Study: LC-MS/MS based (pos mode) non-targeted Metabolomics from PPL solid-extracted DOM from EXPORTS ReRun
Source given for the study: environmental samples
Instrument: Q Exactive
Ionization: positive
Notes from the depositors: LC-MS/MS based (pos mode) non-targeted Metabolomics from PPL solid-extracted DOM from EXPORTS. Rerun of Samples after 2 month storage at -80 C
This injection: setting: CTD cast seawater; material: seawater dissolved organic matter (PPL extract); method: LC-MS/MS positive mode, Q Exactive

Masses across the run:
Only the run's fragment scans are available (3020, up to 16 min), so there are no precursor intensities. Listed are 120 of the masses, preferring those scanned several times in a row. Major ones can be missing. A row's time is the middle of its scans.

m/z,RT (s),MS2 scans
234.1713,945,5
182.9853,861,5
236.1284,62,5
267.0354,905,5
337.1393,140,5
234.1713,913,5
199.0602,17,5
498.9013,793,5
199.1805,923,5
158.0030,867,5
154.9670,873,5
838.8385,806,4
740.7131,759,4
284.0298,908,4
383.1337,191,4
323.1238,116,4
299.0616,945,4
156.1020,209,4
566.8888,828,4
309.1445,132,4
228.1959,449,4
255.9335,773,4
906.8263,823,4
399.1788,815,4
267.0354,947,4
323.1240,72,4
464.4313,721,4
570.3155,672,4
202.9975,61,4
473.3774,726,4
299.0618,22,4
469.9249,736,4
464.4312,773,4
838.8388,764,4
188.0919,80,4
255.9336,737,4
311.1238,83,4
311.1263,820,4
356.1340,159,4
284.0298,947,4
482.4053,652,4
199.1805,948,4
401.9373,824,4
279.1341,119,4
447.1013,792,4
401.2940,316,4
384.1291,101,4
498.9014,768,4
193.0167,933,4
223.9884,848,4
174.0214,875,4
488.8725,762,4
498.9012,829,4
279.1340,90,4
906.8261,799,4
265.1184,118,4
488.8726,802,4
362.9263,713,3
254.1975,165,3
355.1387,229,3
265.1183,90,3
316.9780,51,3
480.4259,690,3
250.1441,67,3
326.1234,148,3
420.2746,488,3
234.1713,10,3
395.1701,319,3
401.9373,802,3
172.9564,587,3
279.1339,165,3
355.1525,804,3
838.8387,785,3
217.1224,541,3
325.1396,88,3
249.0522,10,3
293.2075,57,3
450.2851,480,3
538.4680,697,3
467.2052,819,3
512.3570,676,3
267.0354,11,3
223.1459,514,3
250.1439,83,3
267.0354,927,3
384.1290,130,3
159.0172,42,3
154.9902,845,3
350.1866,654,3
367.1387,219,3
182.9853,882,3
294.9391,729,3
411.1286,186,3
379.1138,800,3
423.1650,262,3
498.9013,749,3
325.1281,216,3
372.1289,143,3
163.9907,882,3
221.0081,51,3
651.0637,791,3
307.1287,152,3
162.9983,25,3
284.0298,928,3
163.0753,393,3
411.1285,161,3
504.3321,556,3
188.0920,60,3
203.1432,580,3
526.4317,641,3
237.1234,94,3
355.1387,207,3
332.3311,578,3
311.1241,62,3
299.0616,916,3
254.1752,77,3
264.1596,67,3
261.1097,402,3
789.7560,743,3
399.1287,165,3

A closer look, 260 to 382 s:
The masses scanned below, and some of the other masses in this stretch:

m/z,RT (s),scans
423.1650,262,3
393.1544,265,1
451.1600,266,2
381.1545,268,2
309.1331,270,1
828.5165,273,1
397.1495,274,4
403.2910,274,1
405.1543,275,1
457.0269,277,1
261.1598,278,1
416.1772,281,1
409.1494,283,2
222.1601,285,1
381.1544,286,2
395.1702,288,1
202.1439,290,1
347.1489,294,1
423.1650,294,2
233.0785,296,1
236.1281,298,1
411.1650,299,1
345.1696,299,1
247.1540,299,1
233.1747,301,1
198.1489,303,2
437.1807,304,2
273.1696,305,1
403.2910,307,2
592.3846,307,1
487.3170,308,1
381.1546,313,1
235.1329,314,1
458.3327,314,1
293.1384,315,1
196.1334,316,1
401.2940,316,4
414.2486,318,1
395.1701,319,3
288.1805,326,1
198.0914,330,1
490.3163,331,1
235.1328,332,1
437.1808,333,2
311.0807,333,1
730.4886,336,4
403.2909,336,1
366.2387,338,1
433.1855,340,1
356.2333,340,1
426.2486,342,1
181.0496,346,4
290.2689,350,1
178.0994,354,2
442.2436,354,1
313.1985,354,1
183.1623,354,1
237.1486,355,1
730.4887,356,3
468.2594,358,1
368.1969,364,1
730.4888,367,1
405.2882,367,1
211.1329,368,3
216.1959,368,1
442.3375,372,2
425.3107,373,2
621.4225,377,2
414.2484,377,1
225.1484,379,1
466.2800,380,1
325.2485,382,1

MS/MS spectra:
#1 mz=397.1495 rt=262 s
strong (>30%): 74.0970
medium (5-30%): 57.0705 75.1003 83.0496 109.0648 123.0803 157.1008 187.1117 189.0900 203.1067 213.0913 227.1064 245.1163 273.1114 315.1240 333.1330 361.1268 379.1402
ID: Ion C19H25O9+, likely [M+H]+ of C19H24O9; structure open.

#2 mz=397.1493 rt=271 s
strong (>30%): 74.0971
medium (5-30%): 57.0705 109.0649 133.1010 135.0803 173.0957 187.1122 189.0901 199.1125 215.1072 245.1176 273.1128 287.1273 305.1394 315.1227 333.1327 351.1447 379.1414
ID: Ion C19H25O9+, likely [M+H]+ of C19H24O9; structure open.

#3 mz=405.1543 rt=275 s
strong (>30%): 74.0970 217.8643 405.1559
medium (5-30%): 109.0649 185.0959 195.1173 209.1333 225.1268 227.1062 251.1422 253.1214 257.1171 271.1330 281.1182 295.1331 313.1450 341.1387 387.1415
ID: Best ion formula, uncertain: C21H25O8+.

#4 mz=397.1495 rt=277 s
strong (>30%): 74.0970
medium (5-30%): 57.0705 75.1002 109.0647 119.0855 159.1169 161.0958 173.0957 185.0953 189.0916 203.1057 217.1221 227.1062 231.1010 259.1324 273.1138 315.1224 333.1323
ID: Ion formula C19H25O9+; adduct and structure open. A better scan would help confirm this.

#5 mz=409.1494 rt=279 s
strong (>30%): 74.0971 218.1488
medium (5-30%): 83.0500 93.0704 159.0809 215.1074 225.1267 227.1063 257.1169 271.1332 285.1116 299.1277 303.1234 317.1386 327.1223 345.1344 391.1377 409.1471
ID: Ion C20H25O9+, likely [M+H]+ of C20H24O9; structure open.
Peak formulas, by exact mass: 409.1471 precursor; 345.1344 C19H21O6+; 317.1386 C18H21O5+; 303.1234 C17H19O5+; 271.1332 C17H19O3+; 215.1074 C14H15O2+; 159.0809 C11H11O+; 93.0704 C7H9+; 83.0500 C5H7O+
Ranked candidates for C20H24O9 [M+H]+: Eurycomanone, C=C1C(O)C2(O)OCC34C(CC5C(C)=CC(=O)C(O)C5(C)C23)OC(=O)C(O)C14O (0.20); CC1=CC(=O)C(O)C2(C)C1CC1OC(=O)C(O)C3(O)C(C)C4(O)C(=O)OCC13C42 (0.11); CC1C(=O)OC2C(O)C34C5CC(C(C)(C)C)C36CC(=O)OC6OC4(C(=O)O5)C12O (0.07); CC1C(=O)OC2CC34C5OC(=O)C3(OC3OC(=O)C(O)C34C(C(C)(C)C)C5O)C21 (0.04); none of these (0.58)

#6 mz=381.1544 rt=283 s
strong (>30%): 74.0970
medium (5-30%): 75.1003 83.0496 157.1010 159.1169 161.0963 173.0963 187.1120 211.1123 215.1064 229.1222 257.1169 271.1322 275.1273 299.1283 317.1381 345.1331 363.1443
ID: Ion C19H25O8+, likely [M+H]+ of C19H24O8; structure open.
Peak formulas, by exact mass: 363.1443 C19H23O7+; 299.1283 C18H19O4+; 229.1222 C15H17O2+; 215.1064 C14H15O2+; 211.1123 C15H15O+; 187.1120 C13H15O+; 173.0963 C12H13O+; 161.0963 C11H13O+; 159.1169 C12H15+; 157.1010 C12H13+; 83.0496 C5H7O+

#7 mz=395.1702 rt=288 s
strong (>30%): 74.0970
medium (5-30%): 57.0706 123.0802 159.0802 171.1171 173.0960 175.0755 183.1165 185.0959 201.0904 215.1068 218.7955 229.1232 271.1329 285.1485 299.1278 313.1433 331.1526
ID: Ion C20H27O8+, likely [M+H]+ of C20H26O8; structure open.
Peak formulas, by exact mass: 271.1329 C17H19O3+; 229.1232 C15H17O2+; 215.1068 C14H15O2+; 185.0959 C13H13O+; 183.1165 C14H15+; 175.0755 C11H11O2+; 173.0960 C12H13O+; 171.1171 C13H15+; 159.0802 C11H11O+; 123.0802 C8H11O+; 57.0706 C4H9+

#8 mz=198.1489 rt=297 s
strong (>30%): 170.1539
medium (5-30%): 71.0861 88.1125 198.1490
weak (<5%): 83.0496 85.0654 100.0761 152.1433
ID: Tentatively 6-oxo-6-(pentylamino)hexanoic acid, CCCCCNC(=O)CCCCC(=O)O or a related isomer (C11H21NO3, [M+H-H2O]+).
Peak formulas, by exact mass: 198.1490 precursor; 170.1539 C10H20NO+; 152.1433 C10H18N+; 88.1125 C5H14N+; 85.0654 C5H9O+; 71.0861 C5H11+
Ranked candidates for C11H21NO3 [M+H-H2O]+: 6-oxo-6-(pentylamino)hexanoic acid, CCCCCNC(=O)CCCCC(=O)O (0.35); 6-(2-methylbutylamino)-6-oxohexanoic acid, CCC(C)CNC(=O)CCCCC(=O)O (0.16); 6-(3-methylbutylamino)-6-oxohexanoic acid, CC(C)CCNC(=O)CCCCC(=O)O (0.05); none of these (0.44)

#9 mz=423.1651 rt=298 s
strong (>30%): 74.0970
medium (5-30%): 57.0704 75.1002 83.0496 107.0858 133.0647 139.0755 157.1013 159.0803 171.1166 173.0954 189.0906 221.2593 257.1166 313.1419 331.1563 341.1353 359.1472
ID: Ion formula C21H27O9+; adduct and structure open. A better scan would help confirm this.

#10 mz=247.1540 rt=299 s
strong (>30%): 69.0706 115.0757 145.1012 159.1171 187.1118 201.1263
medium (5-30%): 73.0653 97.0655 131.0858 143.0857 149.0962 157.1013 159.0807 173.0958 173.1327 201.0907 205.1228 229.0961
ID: Best ion formula, uncertain: C12H23O5+.
Peak formulas, by exact mass: 159.0807 C11H11O+; 157.1013 C12H13+; 149.0962 C10H13O+; 145.1012 C11H13+; 143.0857 C11H11+; 131.0858 C10H11+; 115.0757 C6H11O2+; 97.0655 C6H9O+; 73.0653 C4H9O+; 69.0706 C5H9+

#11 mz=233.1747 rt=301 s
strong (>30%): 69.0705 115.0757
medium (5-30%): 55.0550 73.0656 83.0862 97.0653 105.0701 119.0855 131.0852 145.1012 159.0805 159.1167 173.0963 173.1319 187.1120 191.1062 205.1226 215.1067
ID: Ion C12H25O4+, likely [M+H]+ of C12H24O4; structure open.
Peak formulas, by exact mass: 145.1012 C11H13+; 131.0852 C10H11+; 119.0855 C9H11+; 115.0757 C6H11O2+; 105.0701 C8H9+; 97.0653 C6H9O+; 83.0862 C6H11+; 73.0656 C4H9O+; 69.0705 C5H9+; 55.0550 C4H7+
Ranked candidates for C12H24O4 [M+H]+: 6-hydroxyhexyl 6-hydroxyhexanoate, O=C(CCCCCO)OCCCCCCO (0.08); 11,12-dihydroxydodecanoic acid, O=C(O)CCCCCCCCCC(O)CO (0.07); 10,11-dihydroxydodecanoic acid, CC(O)C(O)CCCCCCCCC(=O)O (0.03); none of these (0.82)

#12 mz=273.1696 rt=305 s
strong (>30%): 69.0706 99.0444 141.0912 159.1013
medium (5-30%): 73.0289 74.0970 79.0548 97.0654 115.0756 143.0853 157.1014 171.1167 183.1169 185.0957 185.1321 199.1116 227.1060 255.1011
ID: Best ion formula, uncertain: C14H25O5+.
Peak formulas, by exact mass: 183.1169 C14H15+; 171.1167 C13H15+; 159.1013 C8H15O3+; 157.1014 C12H13+; 143.0853 C11H11+; 141.0912 C8H13O2+; 115.0756 C6H11O2+; 99.0444 C5H7O2+; 97.0654 C6H9O+; 79.0548 C6H7+; 73.0289 C3H5O2+; 69.0706 C5H9+

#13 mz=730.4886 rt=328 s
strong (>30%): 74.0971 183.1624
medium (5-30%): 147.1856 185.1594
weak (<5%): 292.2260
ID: By mass alone: 74.0971 C4H12N+. Candidate ion formulas, none certain: C42H68NO9+ 0.54. Top candidate: [M+H]+ of C42H67NO9.

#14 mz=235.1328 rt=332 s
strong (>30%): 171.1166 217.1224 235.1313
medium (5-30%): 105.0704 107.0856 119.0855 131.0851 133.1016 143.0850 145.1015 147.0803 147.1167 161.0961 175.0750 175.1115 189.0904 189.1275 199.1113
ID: Ion C14H19O3+, likely [M+H]+ of C14H18O3; structure open.
Peak formulas, by exact mass: 235.1313 precursor; 217.1224 C14H17O2+; 189.1275 C13H17O+; 175.1115 C12H15O+; 175.0750 C11H11O2+; 171.1166 C13H15+; 161.0961 C11H13O+; 147.1167 C11H15+; 147.0803 C10H11O+; 145.1015 C11H13+; 133.1016 C10H13+; 131.0851 C10H11+; 119.0855 C9H11+; 107.0856 C8H11+; 105.0704 C8H9+
Ranked candidates for C14H18O3 [M+H]+: C=C1C(=O)OC2C1CCC(C)=CCCC1OC12 (0.06); CC1=C2CC3OC3C2C2OC(=O)C(C)C2CC1 (0.04); none of these (0.90)

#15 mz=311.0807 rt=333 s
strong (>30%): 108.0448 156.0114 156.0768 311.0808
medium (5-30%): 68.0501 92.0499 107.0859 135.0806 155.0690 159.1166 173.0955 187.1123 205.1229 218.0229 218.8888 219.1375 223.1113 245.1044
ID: Tentatively Sulfadimethoxine, COc1cc(NS(=O)(=O)c2ccc(N)cc2)nc(OC)n1 (C12H14N4O4S, [M+H]+). Class: Benzene and substituted derivatives.
Peak formulas, by exact mass: 311.0808 precursor; 245.1044 C12H13N4O2+; 218.0229 C6H8N3O4S+; 156.0768 C6H10N3O2+; 156.0114 C6H6NO2S+; 135.0806 C9H11O+; 108.0448 C6H6NO+; 107.0859 C8H11+; 92.0499 C6H6N+; 68.0501 C4H6N+
Ranked candidates for C12H14N4O4S [M+H]+: Sulfadimethoxine, COc1cc(NS(=O)(=O)c2ccc(N)cc2)nc(OC)n1 (0.51); sulphamoprine, COc1cc(OC)nc(NS(=O)(=O)c2ccc(N)cc2)n1 (0.15); Sulfadoxine, COc1ncnc(NS(=O)(=O)c2ccc(N)cc2)c1OC (0.08); none of these (0.26)

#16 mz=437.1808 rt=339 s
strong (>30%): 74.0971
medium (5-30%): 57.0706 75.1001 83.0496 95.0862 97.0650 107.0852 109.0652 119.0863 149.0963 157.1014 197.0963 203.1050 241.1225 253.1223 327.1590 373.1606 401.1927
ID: Best ion formula, uncertain: C22H29O9+. A better scan would help confirm this. Much of the strong signal is not assigned to this ion.

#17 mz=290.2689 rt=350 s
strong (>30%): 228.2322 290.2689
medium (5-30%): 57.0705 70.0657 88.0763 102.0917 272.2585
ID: Tentatively 2-[decyl-[2-(2-hydroxyethoxy)ethyl]amino]ethanol, CCCCCCCCCCN(CCO)CCOCCO or a related isomer (C16H35NO3, [M+H]+). Class: Organonitrogen compounds.
Peak formulas, by exact mass: 290.2689 precursor; 272.2585 C16H34NO2+; 228.2322 C14H30NO+; 102.0917 C5H12NO+; 88.0763 C4H10NO+; 70.0657 C4H8N+; 57.0705 C4H9+

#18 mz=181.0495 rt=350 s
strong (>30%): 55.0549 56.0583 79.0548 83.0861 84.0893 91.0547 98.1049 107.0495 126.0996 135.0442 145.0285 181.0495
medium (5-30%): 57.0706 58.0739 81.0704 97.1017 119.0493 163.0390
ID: Ion formula C9H9O4+; adduct and structure open.

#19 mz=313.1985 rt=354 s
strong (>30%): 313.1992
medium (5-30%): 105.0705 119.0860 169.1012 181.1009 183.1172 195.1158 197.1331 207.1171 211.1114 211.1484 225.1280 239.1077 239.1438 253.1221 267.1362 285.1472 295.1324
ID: Ion formula C15H30NaO5+; adduct and structure open. Another ion of the same compound would help confirm this.

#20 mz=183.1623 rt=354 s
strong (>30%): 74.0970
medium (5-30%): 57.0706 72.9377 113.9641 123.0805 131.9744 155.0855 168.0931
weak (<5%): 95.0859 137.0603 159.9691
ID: By mass alone: 74.0970 C4H12N+.

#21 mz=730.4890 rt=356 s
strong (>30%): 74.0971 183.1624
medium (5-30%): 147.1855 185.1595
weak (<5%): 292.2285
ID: Candidate ion formulas, none certain: C42H68NO9+ 0.62. Top candidate: [M+H]+ of C42H67NO9. Assuming C42H68NO9+: fragments: 292.2285 C18H30NO2+, 74.0971 C4H12N+.

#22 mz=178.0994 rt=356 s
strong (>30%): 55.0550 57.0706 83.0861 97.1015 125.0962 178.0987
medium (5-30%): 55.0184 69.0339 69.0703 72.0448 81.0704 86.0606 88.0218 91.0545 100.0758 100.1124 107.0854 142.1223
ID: Ion C8H17ClNO+, likely [M+H]+ of C8H16ClNO; structure open.
Peak formulas, by exact mass: 178.0987 precursor; 142.1223 C8H16NO+; 100.1124 C6H14N+; 100.0758 C5H10NO+; 97.1015 C7H13+; 86.0606 C4H8NO+; 83.0861 C6H11+; 81.0704 C6H9+; 72.0448 C3H6NO+; 69.0703 C5H9+; 69.0339 C4H5O+; 57.0706 C4H9+; 55.0550 C4H7+; 55.0184 C3H3O+
Ranked candidates for C8H16ClNO [M+H]+: 8-chlorooctanamide, NC(=O)CCCCCCCCl (0.34); 3-chlorooctanamide, CCCCCC(Cl)CC(N)=O (0.06); none of these (0.60)

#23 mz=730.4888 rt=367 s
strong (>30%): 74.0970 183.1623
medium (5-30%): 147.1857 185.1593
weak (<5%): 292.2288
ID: Candidate ion formulas, none certain: C42H68NO9+ 0.55. Top candidate: [M+H]+ of C42H67NO9. Assuming C42H68NO9+: fragment formulas: 292.2288 C18H30NO2+, 74.0970 C4H12N+.

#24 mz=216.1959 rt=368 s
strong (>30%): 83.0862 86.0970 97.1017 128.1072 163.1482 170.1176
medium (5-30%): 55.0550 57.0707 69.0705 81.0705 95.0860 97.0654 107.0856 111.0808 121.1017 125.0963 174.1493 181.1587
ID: Ion formula C12H26NO2+; adduct and structure open.
Peak formulas, by exact mass: 181.1587 C12H21O+; 174.1493 C9H20NO2+; 163.1482 C12H19+; 121.1017 C9H13+; 111.0808 C7H11O+; 107.0856 C8H11+; 97.1017 C7H13+; 97.0654 C6H9O+; 95.0860 C7H11+; 83.0862 C6H11+; 81.0705 C6H9+; 69.0705 C5H9+; 57.0707 C4H9+; 55.0550 C4H7+

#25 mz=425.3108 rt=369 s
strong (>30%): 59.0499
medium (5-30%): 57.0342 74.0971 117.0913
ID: Tentatively CC(O)COCC(C)OCC(C)OCC(C)OCC(C)OCC(C)OCC(C)O or a related isomer (C21H44O8, [M+H]+). Class: Organooxygen compounds.
Peak formulas, by exact mass: 117.0913 C6H13O2+; 59.0499 C3H7O+; 57.0342 C3H5O+

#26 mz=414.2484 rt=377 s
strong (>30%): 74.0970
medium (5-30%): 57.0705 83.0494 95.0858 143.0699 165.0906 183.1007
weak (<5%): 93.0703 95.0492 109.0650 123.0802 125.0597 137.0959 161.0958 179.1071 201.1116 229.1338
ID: Ion formula C21H36NO7+; adduct and structure open.
Peak formulas, by exact mass: 143.0699 C7H11O3+; 137.0959 C9H13O+; 125.0597 C7H9O2+; 123.0802 C8H11O+; 109.0650 C7H9O+; 95.0858 C7H11+; 95.0492 C6H7O+; 93.0703 C7H9+; 83.0494 C5H7O+; 74.0970 C4H12N+; 57.0705 C4H9+

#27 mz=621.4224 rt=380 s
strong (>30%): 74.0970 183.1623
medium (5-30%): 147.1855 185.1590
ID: By mass alone: 74.0970 C4H12N+. Candidate ion formulas, none certain: C33H57N4O7+ 0.09.

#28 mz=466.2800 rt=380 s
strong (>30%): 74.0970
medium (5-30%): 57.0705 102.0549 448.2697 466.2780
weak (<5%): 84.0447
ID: Best ion formula, uncertain: C25H40NO7+.
Peak formulas, by exact mass: 466.2780 precursor; 448.2697 C25H38NO6+; 102.0549 C4H8NO2+; 84.0447 C4H6NO+; 74.0970 C4H12N+; 57.0705 C4H9+

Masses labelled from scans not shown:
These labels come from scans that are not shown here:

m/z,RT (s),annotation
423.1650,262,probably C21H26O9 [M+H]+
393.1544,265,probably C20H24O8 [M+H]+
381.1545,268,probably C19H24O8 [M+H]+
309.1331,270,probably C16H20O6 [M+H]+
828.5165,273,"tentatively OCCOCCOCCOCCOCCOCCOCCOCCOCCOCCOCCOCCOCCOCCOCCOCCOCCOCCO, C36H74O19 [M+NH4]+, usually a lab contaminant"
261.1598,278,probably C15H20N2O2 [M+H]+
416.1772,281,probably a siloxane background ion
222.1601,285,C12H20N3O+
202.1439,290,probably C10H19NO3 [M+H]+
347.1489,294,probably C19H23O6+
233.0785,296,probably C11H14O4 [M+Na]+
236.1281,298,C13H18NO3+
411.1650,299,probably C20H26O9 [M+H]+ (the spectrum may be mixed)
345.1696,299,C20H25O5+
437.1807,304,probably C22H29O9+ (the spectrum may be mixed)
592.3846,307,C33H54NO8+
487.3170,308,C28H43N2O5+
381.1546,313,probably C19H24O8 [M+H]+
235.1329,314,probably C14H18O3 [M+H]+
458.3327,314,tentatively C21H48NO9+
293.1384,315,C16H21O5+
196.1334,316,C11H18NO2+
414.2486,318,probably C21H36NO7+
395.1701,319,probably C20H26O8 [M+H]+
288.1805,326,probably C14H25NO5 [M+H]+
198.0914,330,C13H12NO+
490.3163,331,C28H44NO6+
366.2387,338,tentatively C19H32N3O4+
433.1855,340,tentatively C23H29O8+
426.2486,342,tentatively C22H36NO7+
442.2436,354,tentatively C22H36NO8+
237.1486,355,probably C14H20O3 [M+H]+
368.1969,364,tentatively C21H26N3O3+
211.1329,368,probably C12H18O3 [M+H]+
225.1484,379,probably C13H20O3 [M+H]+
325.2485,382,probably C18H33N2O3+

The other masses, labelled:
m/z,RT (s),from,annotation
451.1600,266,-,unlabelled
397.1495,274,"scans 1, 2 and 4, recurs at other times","probably C19H24O9 [M+H]+ (perhaps background, or a peak's tail)"
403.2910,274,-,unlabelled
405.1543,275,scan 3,tentatively C21H25O8+
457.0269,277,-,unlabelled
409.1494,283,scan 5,probably C20H24O9 [M+H]+
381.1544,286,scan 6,probably C19H24O8 [M+H]+
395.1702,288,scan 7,probably C20H26O8 [M+H]+
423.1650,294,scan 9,probably C21H27O9+
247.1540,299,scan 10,tentatively C12H23O5+
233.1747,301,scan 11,probably C12H24O4 [M+H]+
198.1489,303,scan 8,"tentatively 6-oxo-6-(pentylamino)hexanoic acid or an isomer, C11H21NO3 [M+H-H2O]+"
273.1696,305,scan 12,tentatively C14H25O5+
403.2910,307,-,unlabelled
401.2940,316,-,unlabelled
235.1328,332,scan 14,probably C14H18O3 [M+H]+
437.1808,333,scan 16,tentatively C22H29O9+ (the spectrum may be mixed)
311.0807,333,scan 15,"tentatively Sulfadimethoxine, C12H14N4O4S [M+H]+, often an added standard"
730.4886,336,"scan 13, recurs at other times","unlabelled (perhaps background, or a peak's tail)"
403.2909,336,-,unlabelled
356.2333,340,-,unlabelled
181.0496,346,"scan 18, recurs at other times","probably C9H9O4+ (perhaps background, or a peak's tail)"
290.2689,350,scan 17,"tentatively 2-[decyl-[2-(2-hydroxyethoxy)ethyl]amino]ethanol or an isomer, C16H35NO3 [M+H]+, usually a lab contaminant"
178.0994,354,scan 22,probably C8H16ClNO [M+H]+
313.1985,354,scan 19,probably C15H30NaO5+
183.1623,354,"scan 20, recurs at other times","unlabelled (perhaps background, or a peak's tail)"
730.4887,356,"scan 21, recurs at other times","unlabelled (perhaps background, or a peak's tail)"
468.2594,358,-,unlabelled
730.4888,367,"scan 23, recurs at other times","unlabelled (perhaps background, or a peak's tail)"
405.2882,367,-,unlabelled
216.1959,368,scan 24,C12H26NO2+
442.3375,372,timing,"probably [M+NH4]+ of the molecule that gives 425.3107 (tentatively CC(O)COCC(C)OCC(C)OCC(C)OCC(C)OCC(C)OCC(C)O or an isomer), usually a lab contaminant"
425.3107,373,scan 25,"tentatively CC(O)COCC(C)OCC(C)OCC(C)OCC(C)OCC(C)OCC(C)O or an isomer, C21H44O8 [M+H]+, usually a lab contaminant"
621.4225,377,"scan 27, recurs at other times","unlabelled (perhaps background, or a peak's tail)"
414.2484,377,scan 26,C21H36NO7+
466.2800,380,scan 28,tentatively C25H40NO7+

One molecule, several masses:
- At 373 s, 2 masses probably come from one molecule, tentatively CC(O)COCC(C)OCC(C)OCC(C)OCC(C)OCC(C)OCC(C)O or an isomer (C21H44O8), usually a lab contaminant: 425.3107 [M+H]+ and 442.3375 [M+NH4]+.